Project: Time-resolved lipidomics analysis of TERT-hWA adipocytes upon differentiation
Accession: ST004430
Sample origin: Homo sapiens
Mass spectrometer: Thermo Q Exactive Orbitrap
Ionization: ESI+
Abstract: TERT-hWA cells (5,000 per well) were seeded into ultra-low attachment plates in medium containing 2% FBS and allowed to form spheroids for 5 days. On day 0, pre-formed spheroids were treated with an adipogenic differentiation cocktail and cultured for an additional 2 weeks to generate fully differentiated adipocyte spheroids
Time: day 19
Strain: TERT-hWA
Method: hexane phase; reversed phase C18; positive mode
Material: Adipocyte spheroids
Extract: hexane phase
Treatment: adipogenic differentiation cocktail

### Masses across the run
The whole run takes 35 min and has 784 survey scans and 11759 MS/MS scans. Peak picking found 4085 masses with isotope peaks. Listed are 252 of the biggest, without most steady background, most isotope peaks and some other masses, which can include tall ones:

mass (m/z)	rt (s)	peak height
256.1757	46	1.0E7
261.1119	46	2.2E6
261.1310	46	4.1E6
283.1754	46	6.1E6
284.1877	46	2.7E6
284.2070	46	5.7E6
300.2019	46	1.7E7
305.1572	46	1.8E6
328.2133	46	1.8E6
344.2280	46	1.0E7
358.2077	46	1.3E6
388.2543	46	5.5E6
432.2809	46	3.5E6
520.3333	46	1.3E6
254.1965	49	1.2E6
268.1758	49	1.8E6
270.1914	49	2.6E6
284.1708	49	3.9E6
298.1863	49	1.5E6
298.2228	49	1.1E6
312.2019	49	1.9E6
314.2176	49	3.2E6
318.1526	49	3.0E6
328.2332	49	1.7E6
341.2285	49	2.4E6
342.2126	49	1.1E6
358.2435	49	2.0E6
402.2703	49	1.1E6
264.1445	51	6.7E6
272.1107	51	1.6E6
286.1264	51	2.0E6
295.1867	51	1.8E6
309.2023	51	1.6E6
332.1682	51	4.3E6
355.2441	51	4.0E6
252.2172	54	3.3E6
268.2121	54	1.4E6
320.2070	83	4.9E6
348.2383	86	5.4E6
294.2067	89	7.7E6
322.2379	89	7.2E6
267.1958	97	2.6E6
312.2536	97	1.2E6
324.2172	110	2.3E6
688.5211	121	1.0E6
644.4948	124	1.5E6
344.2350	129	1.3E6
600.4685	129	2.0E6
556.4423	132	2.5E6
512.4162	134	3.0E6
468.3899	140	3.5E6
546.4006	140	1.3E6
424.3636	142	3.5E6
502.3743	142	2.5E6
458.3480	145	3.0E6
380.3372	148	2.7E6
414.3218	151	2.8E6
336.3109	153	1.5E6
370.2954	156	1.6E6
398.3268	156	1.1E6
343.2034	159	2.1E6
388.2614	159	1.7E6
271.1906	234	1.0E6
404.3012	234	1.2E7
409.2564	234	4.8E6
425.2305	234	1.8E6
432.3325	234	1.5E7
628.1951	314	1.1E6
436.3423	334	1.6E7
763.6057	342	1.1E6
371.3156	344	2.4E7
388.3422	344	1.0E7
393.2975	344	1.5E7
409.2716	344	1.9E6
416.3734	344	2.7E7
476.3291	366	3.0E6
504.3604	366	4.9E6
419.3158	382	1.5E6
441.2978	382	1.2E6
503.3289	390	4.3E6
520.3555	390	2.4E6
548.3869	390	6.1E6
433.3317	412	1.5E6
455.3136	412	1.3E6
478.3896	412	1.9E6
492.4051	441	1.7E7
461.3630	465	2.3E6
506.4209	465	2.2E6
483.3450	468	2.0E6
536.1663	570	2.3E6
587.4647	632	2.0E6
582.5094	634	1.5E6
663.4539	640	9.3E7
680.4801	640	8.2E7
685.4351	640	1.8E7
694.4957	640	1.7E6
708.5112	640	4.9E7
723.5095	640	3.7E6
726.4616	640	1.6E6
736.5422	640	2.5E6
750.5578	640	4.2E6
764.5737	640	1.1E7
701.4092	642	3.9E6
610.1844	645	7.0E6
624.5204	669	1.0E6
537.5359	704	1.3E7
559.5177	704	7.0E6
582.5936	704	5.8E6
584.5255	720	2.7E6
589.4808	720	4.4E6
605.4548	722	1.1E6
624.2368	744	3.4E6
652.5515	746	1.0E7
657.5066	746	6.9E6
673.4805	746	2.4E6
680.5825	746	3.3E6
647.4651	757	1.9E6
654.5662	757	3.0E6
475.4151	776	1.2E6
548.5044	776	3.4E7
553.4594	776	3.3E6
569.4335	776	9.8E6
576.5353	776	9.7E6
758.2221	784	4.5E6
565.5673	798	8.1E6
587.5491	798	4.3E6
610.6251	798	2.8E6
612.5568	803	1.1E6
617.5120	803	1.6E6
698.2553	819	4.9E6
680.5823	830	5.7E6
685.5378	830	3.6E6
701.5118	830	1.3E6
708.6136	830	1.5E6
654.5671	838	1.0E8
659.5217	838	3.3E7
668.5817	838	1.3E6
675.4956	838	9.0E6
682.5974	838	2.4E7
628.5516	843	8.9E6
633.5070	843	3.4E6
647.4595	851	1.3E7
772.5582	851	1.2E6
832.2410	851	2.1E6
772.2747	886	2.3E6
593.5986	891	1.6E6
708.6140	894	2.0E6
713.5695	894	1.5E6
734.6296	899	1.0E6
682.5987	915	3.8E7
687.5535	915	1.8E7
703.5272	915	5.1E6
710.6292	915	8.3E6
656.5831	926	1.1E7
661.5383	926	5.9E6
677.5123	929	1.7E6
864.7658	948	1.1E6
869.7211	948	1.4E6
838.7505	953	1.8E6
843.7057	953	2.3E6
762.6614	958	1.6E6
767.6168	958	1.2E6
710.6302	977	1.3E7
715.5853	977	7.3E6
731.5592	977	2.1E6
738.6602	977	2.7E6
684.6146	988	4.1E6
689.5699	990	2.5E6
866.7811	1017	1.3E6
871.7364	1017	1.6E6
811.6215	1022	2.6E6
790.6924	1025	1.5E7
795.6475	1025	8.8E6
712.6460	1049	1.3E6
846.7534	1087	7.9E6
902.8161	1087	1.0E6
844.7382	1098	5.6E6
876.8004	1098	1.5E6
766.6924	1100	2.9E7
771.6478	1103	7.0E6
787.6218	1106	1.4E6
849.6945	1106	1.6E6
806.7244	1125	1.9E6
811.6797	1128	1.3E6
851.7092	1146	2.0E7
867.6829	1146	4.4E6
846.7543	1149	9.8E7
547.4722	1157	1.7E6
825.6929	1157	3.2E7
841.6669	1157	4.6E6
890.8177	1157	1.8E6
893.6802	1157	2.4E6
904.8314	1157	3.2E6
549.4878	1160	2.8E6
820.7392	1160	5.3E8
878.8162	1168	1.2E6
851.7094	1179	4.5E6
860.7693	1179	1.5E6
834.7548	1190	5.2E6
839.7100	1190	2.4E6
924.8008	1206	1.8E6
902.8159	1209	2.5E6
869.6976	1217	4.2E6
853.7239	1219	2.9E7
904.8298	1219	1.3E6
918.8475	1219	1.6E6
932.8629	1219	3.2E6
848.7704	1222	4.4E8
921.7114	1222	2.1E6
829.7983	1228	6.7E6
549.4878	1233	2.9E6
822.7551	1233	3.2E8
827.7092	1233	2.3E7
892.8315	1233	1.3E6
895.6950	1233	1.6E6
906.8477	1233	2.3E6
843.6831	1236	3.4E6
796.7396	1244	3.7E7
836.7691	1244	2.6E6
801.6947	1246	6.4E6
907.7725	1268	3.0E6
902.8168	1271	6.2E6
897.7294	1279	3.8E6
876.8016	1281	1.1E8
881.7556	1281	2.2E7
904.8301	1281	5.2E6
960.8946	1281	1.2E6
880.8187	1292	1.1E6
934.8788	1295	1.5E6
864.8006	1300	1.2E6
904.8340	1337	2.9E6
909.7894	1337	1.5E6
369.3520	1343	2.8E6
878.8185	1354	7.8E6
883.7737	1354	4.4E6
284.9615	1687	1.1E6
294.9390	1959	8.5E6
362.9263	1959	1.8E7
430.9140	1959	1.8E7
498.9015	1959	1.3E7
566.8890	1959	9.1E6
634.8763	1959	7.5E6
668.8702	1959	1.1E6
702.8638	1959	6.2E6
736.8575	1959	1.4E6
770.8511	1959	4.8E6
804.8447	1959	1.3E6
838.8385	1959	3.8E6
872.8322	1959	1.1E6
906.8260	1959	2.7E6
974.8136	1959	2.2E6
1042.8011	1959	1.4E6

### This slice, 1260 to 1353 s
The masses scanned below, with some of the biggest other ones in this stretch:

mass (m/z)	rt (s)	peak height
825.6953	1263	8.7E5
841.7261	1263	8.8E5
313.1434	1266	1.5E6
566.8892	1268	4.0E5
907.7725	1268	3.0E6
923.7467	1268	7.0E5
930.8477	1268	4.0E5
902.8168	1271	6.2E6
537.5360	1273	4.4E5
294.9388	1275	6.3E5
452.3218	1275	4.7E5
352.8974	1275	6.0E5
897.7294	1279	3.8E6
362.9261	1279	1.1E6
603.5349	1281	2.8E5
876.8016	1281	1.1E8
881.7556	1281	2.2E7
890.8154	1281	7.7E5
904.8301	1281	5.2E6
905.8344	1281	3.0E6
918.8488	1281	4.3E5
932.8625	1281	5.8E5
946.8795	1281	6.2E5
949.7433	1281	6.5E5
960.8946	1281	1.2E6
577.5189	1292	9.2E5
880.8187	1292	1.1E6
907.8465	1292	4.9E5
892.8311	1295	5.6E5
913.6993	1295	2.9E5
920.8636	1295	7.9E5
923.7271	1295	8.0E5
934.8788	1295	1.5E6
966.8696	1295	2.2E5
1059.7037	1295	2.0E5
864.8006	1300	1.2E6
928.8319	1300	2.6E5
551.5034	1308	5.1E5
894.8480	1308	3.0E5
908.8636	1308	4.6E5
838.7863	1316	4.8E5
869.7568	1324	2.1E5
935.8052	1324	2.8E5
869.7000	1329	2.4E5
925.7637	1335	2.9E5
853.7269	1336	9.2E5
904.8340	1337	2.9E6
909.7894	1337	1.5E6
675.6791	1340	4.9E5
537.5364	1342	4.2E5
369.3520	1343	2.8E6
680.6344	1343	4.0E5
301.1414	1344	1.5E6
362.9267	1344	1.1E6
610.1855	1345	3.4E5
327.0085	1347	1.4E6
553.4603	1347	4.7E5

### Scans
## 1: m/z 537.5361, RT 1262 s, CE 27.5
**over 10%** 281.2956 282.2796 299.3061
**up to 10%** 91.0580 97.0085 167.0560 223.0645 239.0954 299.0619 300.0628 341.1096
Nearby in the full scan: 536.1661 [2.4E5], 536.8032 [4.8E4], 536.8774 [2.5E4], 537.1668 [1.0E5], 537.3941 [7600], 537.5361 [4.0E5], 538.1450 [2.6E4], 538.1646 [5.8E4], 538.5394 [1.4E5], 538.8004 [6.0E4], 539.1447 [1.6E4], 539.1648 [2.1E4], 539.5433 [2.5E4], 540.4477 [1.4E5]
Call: Likely N-[2-(hexadecanoylamino)ethyl]hexadecanamide, CCCCCCCCCCCCCCCC(=O)NCCNC(=O)CCCCCCCCCCCCCCC or a close isomer (C34H68N2O2, [M+H]+). (p = 0.72). Likely class: Fatty Acyls.
Fragment ions:
- 281.2956 = C18H37N2+
- 282.2796 = C18H36NO+
- 299.3061 = C18H39N2O+

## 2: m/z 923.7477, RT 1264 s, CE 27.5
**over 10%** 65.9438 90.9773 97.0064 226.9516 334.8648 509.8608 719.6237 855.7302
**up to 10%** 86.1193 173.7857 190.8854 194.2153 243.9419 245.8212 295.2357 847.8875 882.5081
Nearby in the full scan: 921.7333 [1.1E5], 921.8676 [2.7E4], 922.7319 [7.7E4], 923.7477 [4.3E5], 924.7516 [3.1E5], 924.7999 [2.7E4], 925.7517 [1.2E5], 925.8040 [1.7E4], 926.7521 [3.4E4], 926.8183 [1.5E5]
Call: Ion formula C57H104KO6+; adduct and structure open. Another ion of the same compound would help confirm this. Much of the strong signal is not assigned to this ion.

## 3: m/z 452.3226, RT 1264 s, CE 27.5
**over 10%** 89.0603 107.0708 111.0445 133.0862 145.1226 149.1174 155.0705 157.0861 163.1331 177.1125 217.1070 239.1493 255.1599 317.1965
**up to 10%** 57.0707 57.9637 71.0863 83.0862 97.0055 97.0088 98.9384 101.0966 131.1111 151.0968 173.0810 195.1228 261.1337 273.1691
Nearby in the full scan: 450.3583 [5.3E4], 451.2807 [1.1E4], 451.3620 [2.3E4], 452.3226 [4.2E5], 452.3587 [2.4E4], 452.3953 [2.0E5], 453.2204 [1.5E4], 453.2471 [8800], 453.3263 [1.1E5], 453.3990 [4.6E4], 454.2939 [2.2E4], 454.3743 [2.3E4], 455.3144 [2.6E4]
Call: [M+NH4]+ of C22H42O8, probably Bis[2-(2-butoxyethoxy)ethyl] hexandioate, CCCCOCCOCCOC(=O)CCCCC(=O)OCCOCCOCCCC. (p = 0.72).
Fragment ions:
- 57.0707 = C4H9+ (piece *CCCC)
- 89.0603 = C4H9O2+
- 107.0708 = C4H11O3+
- 111.0445 = C6H7O2+
- 133.0862 = C6H13O3+
- 145.1226 = C8H17O2+ (piece *CCOCCOCCCC)
- 149.1174 = C7H17O3+
- 151.0968 = C6H15O4+
- 155.0705 = C8H11O3+
- 157.0861 = C8H13O3+
- 163.1331 = C8H19O3+ (piece *OCCOCCOCCCC)
- 173.0810 = C8H13O4+
- 177.1125 = C8H17O4+
- 195.1228 = C8H19O5+
- 217.1070 = C10H17O5+
- 239.1493 = C10H23O6+
Ranked candidates for C22H42O8 [M+NH4]+:
- Bis[2-(2-butoxyethoxy)ethyl] hexandioate, CCCCOCCOCCOC(=O)CCCCC(=O)OCCOCCOCCCC 72%
- something else 28%

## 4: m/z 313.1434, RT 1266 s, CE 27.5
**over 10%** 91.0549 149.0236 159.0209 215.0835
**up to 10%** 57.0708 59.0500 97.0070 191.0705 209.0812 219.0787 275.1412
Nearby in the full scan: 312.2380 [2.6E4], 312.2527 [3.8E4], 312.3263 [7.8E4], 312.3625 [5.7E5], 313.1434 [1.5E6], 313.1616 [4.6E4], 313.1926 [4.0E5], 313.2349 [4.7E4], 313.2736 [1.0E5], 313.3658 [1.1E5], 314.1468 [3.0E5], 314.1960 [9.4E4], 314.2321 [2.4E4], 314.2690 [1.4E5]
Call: Likely Benzyl butyl phthalate, CCCCOC(=O)c1ccccc1C(=O)OCc1ccccc1 or a close isomer (C19H20O4, [M+H]+). (p = 0.83).
Fragment ions:
- 57.0708 = C4H9+
- 91.0549 = C7H7+
- 149.0236 = C8H5O3+
- 209.0812 = C11H13O4+

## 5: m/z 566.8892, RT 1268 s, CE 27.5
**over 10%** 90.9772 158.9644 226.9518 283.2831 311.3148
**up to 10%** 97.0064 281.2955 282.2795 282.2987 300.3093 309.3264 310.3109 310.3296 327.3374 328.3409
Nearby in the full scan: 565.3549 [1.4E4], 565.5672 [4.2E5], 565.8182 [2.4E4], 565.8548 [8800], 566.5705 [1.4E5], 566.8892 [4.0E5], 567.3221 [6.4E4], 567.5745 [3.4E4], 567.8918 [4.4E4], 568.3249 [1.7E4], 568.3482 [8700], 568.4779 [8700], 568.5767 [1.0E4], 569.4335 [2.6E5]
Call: Likely salt cluster ion. (p = 0.82)

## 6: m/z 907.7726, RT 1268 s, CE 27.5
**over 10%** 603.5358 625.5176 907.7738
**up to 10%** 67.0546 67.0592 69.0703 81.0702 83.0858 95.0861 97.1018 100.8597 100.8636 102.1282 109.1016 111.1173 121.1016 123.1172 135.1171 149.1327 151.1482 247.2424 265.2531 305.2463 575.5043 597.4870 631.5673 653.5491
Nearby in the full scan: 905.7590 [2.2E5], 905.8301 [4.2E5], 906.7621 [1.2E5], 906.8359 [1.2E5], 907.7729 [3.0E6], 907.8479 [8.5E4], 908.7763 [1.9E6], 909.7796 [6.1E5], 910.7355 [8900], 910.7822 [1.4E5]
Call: Comes out with scan 2, and the two masses fit one molecule, C57H104O6, as [M+K]+ there and [M+Na]+ here. Level 3: C57H104O6 | [M+Na]+ | TG 54:3 or isomer.
Fragment ions:
- 69.0703 = C5H9+
- 81.0702 = C6H9+
- 83.0858 = C6H11+
- 95.0861 = C7H11+
- 97.1018 = C7H13+
- 109.1016 = C8H13+
- 111.1173 = C8H15+
- 121.1016 = C9H13+
- 123.1172 = C9H15+
- 135.1171 = C10H15+
- 149.1327 = C11H17+
- 151.1482 = C11H19+
- 247.2424 = C18H31+
- 265.2531 = C18H33O+
- 305.2463 = C18H34NaO2+
- 625.5176 = C39H70NaO4+
- 907.7738 = C57H104NaO6+ (precursor)

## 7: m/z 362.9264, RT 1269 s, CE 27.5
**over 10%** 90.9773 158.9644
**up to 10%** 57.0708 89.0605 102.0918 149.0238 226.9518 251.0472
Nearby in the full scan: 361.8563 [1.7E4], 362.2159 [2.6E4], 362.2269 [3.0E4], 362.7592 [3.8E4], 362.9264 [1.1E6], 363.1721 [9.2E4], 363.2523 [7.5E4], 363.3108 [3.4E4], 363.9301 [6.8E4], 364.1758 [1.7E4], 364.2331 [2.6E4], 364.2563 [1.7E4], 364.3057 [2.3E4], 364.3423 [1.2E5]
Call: Likely salt cluster ion. (p = 0.94)

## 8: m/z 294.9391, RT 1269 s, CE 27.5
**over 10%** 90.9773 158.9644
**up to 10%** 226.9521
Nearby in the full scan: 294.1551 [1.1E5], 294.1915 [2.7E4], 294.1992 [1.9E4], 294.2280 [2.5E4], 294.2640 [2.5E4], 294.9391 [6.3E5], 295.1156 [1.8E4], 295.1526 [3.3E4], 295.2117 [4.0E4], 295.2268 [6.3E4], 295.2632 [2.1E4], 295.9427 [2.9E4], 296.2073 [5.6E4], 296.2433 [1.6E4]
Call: Likely salt cluster ion. (p = 0.80)

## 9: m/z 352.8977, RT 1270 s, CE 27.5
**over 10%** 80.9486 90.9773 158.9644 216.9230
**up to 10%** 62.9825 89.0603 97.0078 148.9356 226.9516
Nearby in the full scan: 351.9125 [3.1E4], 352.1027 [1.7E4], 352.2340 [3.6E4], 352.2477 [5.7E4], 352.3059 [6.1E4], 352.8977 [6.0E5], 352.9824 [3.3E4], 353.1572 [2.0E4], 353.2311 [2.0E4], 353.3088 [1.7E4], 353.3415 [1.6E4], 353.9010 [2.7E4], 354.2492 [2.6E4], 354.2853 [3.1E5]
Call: Likely inorganic or metal-containing ion. (p = 0.80)

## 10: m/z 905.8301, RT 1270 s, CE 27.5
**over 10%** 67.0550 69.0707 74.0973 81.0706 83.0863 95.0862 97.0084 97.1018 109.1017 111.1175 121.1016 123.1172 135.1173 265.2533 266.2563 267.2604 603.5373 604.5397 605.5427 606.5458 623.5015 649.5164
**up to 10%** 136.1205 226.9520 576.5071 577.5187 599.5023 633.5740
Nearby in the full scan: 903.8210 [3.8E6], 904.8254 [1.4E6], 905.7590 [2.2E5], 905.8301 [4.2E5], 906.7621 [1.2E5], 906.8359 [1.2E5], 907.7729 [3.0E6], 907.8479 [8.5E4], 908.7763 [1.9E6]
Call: Ion formula C56H109N2O6+; adduct and structure open. Another ion of the same compound would help confirm this. (p = 0.97).
Fragment ions:
- 67.0550 = C5H7+
- 69.0707 = C5H9+
- 74.0973 = C4H12N+
- 81.0706 = C6H9+
- 83.0863 = C6H11+
- 95.0862 = C7H11+
- 97.1018 = C7H13+
- 109.1017 = C8H13+
- 111.1175 = C8H15+
- 121.1016 = C9H13+
- 123.1172 = C9H15+
- 135.1173 = C10H15+
- 265.2533 = C18H33O+
- 577.5187 = C32H69N2O6+
- 599.5023 = C34H67N2O6+
- 603.5373 = C39H71O4+
- 606.5458 = C38H72NO4+
- 623.5015 = C36H67N2O6+

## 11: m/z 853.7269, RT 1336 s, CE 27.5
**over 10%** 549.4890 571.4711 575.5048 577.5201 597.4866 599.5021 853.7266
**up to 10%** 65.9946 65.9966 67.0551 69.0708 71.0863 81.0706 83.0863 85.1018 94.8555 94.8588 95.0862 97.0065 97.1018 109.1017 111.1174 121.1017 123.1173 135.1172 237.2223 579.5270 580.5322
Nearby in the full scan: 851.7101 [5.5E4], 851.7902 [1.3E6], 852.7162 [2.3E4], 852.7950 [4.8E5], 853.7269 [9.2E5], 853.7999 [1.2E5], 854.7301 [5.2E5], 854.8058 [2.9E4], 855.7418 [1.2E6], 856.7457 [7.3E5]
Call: Ion C53H98NaO6+, likely [M+Na]+ of C53H98O6; structure open. (p = 0.94). Likely class: Glycerolipids.
Fragment ions:
- 67.0551 = C5H7+
- 69.0708 = C5H9+
- 71.0863 = C5H11+
- 81.0706 = C6H9+
- 83.0863 = C6H11+
- 85.1018 = C6H13+
- 95.0862 = C7H11+
- 97.1018 = C7H13+
- 109.1017 = C8H13+
- 111.1174 = C8H15+
- 121.1017 = C9H13+
- 123.1173 = C9H15+
- 135.1172 = C10H15+
- 237.2223 = C16H29O+
- 571.4711 = C35H64NaO4+
- 597.4866 = C37H66NaO4+
- 599.5021 = C37H68NaO4+
- 853.7266 = C53H98NaO6+ (precursor)

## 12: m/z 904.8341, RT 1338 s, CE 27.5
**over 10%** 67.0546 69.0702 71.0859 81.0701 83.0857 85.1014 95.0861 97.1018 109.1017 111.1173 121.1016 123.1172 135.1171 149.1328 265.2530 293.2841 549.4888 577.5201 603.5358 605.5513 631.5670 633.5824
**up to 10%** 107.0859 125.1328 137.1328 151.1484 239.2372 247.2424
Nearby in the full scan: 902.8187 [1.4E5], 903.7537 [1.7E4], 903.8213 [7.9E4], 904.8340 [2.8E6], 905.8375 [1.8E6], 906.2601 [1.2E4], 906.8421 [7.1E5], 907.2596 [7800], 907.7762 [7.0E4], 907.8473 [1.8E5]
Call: [M+NH4]+ of TG 54:2, C57H106O6 (rule-based lipid annotation).
Fragment ions:
- 67.0546 = C5H7+
- 69.0702 = C5H9+
- 71.0859 = C5H11+
- 81.0701 = C6H9+
- 83.0857 = C6H11+
- 85.1014 = C6H13+
- 95.0861 = C7H11+
- 97.1018 = C7H13+
- 107.0859 = C8H11+
- 109.1017 = C8H13+
- 111.1173 = C8H15+
- 121.1016 = C9H13+
- 123.1172 = C9H15+
- 125.1328 = C9H17+
- 135.1171 = C10H15+
- 137.1328 = C10H17+
- 149.1328 = C11H17+
- 151.1484 = C11H19+
- 239.2372 = C16H31O+
- 247.2424 = C18H31+
- 265.2530 = C18H33O+
- 293.2841 = C20H37O+
- 549.4888 = C35H65O4+
- 577.5201 = C37H69O4+
- 603.5358 = C39H71O4+
- 605.5513 = C39H73O4+
- 631.5670 = C41H75O4+
- 633.5824 = C41H77O4+

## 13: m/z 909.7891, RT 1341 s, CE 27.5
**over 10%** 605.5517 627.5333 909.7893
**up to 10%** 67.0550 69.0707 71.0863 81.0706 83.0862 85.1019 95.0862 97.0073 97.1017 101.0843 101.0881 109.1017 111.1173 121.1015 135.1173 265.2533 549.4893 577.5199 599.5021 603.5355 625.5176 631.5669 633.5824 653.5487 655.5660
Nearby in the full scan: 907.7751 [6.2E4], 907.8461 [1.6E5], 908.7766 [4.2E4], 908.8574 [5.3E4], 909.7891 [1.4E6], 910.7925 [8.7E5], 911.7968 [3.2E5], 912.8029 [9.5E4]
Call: Elutes with scan 12, and the two masses fit one molecule, C57H106O6, as [M+NH4]+ there and [M+Na]+ here. The ion is then C57H106NaO6+.
Fragment ions:
- 67.0550 = C5H7+
- 69.0707 = C5H9+
- 71.0863 = C5H11+
- 81.0706 = C6H9+
- 83.0862 = C6H11+
- 85.1019 = C6H13+
- 95.0862 = C7H11+
- 97.1017 = C7H13+
- 109.1017 = C8H13+
- 111.1173 = C8H15+
- 121.1015 = C9H13+
- 135.1173 = C10H15+
- 265.2533 = C18H33O+
- 549.4893 = C35H65O4+
- 599.5021 = C37H68NaO4+
- 625.5176 = C39H70NaO4+
- 627.5333 = C39H72NaO4+
- 653.5487 = C41H74NaO4+
- 655.5660 = C41H76NaO4+
- 909.7893 = C57H106NaO6+ (precursor)

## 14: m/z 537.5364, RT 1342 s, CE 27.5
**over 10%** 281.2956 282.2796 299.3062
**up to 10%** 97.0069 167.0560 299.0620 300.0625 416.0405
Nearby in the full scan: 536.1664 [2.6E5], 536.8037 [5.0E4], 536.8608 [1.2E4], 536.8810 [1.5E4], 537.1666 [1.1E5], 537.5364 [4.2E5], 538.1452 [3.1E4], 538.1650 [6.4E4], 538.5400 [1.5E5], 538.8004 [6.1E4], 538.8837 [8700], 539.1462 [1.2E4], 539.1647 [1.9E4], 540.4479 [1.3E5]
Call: Ion C34H69N2O2+, likely [M+H]+ of C34H68N2O2; structure open. The call may need more than this one scan. (p = 0.70).
Fragment ions:
- 281.2956 = C18H37N2+
- 282.2796 = C18H36NO+
- 299.3062 = C18H39N2O+
Ranked candidates for C34H68N2O2 [M+H]+:
- N-[2-(hexadecanoylamino)ethyl]hexadecanamide, CCCCCCCCCCCCCCCC(=O)NCCNC(=O)CCCCCCCCCCCCCCC 48%
- something else 52%

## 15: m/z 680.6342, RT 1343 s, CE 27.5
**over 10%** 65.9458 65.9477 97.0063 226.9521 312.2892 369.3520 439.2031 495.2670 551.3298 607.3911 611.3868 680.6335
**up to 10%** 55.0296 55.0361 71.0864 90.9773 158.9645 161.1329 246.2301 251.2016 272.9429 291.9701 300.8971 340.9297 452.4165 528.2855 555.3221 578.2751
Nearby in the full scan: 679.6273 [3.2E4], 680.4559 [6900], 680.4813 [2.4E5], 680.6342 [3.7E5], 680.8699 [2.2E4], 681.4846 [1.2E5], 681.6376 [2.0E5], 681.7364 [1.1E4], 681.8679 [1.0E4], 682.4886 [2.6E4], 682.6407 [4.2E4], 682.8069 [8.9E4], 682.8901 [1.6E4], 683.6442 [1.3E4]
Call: Low-mass fragments fit 161.1329 C12H17+, 55.0296 C2H3N2+.

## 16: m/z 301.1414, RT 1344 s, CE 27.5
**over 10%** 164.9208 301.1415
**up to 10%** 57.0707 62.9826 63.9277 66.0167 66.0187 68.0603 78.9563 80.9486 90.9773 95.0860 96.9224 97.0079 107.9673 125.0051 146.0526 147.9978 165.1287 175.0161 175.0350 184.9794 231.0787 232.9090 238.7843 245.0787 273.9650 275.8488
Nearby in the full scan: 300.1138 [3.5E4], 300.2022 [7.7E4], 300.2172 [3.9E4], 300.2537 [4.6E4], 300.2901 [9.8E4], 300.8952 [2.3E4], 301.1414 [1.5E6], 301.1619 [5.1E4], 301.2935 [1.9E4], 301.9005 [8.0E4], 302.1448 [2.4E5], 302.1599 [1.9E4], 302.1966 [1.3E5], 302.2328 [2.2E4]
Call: Best ion formula, uncertain: C16H22NaO4+. This scan alone may not settle the call.

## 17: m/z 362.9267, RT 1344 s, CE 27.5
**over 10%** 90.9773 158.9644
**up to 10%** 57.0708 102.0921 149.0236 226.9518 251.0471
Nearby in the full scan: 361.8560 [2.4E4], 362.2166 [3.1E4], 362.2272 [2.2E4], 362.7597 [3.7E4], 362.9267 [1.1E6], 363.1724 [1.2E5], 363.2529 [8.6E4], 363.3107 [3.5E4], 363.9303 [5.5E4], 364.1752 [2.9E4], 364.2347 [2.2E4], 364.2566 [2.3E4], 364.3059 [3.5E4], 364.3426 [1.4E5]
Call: Likely salt cluster ion. (p = 0.94)

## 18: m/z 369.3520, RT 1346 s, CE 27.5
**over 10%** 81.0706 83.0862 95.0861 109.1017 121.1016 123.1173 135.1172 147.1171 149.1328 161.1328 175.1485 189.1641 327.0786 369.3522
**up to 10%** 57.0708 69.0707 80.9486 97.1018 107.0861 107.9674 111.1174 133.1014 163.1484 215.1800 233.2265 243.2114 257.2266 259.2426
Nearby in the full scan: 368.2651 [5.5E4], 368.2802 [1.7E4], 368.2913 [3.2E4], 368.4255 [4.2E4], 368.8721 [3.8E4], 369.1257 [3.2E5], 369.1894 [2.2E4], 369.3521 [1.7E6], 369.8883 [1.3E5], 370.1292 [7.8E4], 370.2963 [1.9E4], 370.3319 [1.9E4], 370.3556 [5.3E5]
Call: Ion formula C27H45+; adduct and structure open. (p = 1.00). Likely class: Steroids and steroid derivatives.
Fragment ions:
- 57.0708 = C4H9+
- 69.0707 = C5H9+
- 81.0706 = C6H9+
- 83.0862 = C6H11+
- 95.0861 = C7H11+
- 97.1018 = C7H13+
- 107.0861 = C8H11+
- 109.1017 = C8H13+
- 111.1174 = C8H15+
- 121.1016 = C9H13+
- 123.1173 = C9H15+
- 133.1014 = C10H13+
- 135.1172 = C10H15+
- 147.1171 = C11H15+
- 149.1328 = C11H17+
- 161.1328 = C12H17+
- 163.1484 = C12H19+
- 175.1485 = C13H19+
- 189.1641 = C14H21+
- 215.1800 = C16H23+
- 233.2265 = C17H29+
- 243.2114 = C18H27+
- 257.2266 = C19H29+
- 259.2426 = C19H31+
- 369.3522 = C27H45+ (precursor)

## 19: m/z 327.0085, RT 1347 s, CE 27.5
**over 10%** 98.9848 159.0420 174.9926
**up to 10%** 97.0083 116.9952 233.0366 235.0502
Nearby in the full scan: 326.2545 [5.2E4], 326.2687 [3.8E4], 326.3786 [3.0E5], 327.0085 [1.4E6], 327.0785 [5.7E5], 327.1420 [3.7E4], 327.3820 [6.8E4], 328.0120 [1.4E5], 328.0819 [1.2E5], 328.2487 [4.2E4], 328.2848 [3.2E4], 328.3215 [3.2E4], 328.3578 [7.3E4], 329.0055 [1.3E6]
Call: Best ion formula, uncertain: C9H19Cl3O4P+.

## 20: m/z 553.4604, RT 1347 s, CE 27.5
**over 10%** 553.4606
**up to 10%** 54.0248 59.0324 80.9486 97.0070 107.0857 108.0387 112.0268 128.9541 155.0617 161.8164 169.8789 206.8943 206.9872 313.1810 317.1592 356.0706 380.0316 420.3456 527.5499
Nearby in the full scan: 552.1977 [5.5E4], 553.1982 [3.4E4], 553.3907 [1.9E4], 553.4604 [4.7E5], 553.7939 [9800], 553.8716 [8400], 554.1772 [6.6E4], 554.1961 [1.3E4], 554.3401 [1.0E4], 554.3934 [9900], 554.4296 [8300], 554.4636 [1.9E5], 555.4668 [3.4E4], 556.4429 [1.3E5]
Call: Ion formula C35H62NaO3+; adduct and structure open. Another ion of the same compound would help confirm this.

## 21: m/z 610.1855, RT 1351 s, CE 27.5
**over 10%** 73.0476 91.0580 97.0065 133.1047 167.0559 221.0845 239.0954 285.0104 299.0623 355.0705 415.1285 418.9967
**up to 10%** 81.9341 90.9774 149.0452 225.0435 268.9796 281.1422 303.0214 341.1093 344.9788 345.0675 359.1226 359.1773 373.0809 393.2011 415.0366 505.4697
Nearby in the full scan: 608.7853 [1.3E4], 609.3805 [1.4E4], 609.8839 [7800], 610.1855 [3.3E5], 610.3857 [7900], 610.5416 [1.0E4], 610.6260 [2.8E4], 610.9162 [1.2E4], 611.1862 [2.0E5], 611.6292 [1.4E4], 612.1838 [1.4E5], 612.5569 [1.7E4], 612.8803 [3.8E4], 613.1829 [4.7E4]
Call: Likely siloxane background ion. (p = 0.95)

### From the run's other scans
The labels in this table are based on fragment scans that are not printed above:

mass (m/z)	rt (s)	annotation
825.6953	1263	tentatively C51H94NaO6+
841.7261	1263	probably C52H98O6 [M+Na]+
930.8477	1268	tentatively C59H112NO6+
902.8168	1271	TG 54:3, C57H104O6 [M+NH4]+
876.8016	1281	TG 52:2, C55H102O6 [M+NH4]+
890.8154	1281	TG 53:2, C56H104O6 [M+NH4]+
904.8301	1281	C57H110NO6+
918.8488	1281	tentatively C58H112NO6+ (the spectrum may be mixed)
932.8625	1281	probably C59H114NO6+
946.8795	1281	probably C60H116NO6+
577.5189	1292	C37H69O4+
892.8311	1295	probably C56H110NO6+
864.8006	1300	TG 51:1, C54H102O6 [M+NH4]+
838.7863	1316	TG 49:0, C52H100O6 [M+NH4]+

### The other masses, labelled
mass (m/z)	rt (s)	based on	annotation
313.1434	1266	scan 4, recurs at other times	likely Benzyl butyl phthalate or an isomer, C19H20O4 [M+H]+, usually a lab contaminant (perhaps background, or a peak's tail)
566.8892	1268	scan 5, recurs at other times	probably a salt cluster ion (perhaps background, or a peak's tail)
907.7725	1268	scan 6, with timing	probably [M+Na]+ of the molecule that gives 902.8168 (TG 54:3)
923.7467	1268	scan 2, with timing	probably [M+K]+ of the molecule that gives 902.8168 (TG 54:3)
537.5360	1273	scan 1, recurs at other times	likely N-[2-(hexadecanoylamino)ethyl]hexadecanamide or an isomer, C34H68N2O2 [M+H]+, usually a lab contaminant (perhaps background, or a peak's tail)
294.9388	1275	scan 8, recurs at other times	probably a salt cluster ion (perhaps background, or a peak's tail)
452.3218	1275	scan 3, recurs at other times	likely Bis[2-(2-butoxyethoxy)ethyl] hexandioate, C22H42O8 [M+NH4]+, usually a lab contaminant (perhaps background, or a peak's tail)
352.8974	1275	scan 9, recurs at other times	probably an inorganic or metal-containing ion (perhaps background, or a peak's tail)
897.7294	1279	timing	probably [M+K]+ of the molecule that gives 876.8016 (TG 52:2)
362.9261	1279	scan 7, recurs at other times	probably a salt cluster ion (perhaps background, or a peak's tail)
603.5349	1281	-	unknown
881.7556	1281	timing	probably [M+Na]+ of the molecule that gives 876.8016 (TG 52:2)
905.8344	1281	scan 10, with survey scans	probably an isotope peak of 904.8301, and not the ion that its scan alone suggests
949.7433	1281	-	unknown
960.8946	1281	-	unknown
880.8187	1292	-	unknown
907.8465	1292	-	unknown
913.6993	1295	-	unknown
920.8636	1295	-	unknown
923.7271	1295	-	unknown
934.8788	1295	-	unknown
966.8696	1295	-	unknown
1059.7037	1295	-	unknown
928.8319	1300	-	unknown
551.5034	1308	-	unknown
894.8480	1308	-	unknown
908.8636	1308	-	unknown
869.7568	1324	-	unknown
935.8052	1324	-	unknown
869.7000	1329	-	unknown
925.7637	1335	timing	probably [M+K]+ of the molecule that gives 904.8340 (TG 54:2)
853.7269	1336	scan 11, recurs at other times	probably C53H98O6 [M+Na]+ (perhaps background, or a peak's tail)
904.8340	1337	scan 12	TG 54:2, C57H106O6 [M+NH4]+
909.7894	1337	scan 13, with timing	probably [M+Na]+ of the molecule that gives 904.8340 (TG 54:2)
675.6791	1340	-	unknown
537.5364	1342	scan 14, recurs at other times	probably C34H68N2O2 [M+H]+ (perhaps background, or a peak's tail)
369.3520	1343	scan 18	C27H45+
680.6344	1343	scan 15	unknown
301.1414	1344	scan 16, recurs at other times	tentatively C16H22NaO4+ (perhaps background, or a peak's tail)
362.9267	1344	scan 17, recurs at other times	probably a salt cluster ion (perhaps background, or a peak's tail)
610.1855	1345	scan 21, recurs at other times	probably a siloxane background ion (perhaps background, or a peak's tail)
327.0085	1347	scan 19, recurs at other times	tentatively C9H19Cl3O4P+ (perhaps background, or a peak's tail)
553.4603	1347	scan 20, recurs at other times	probably C35H62NaO3+ (perhaps background, or a peak's tail)

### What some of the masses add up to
- At 1271 s, 3 masses probably come from one molecule, TG 54:3 (C57H104O6): 902.8168 [M+NH4]+, 907.7725 [M+Na]+ and 923.7467 [M+K]+.
- At 1281 s, 3 masses probably come from one molecule, TG 52:2 (C55H102O6): 876.8016 [M+NH4]+, 881.7556 [M+Na]+ and 897.7294 [M+K]+.
- At 1337 s, 3 masses probably come from one molecule, TG 54:2 (C57H106O6): 904.8340 [M+NH4]+, 909.7894 [M+Na]+ and 925.7637 [M+K]+.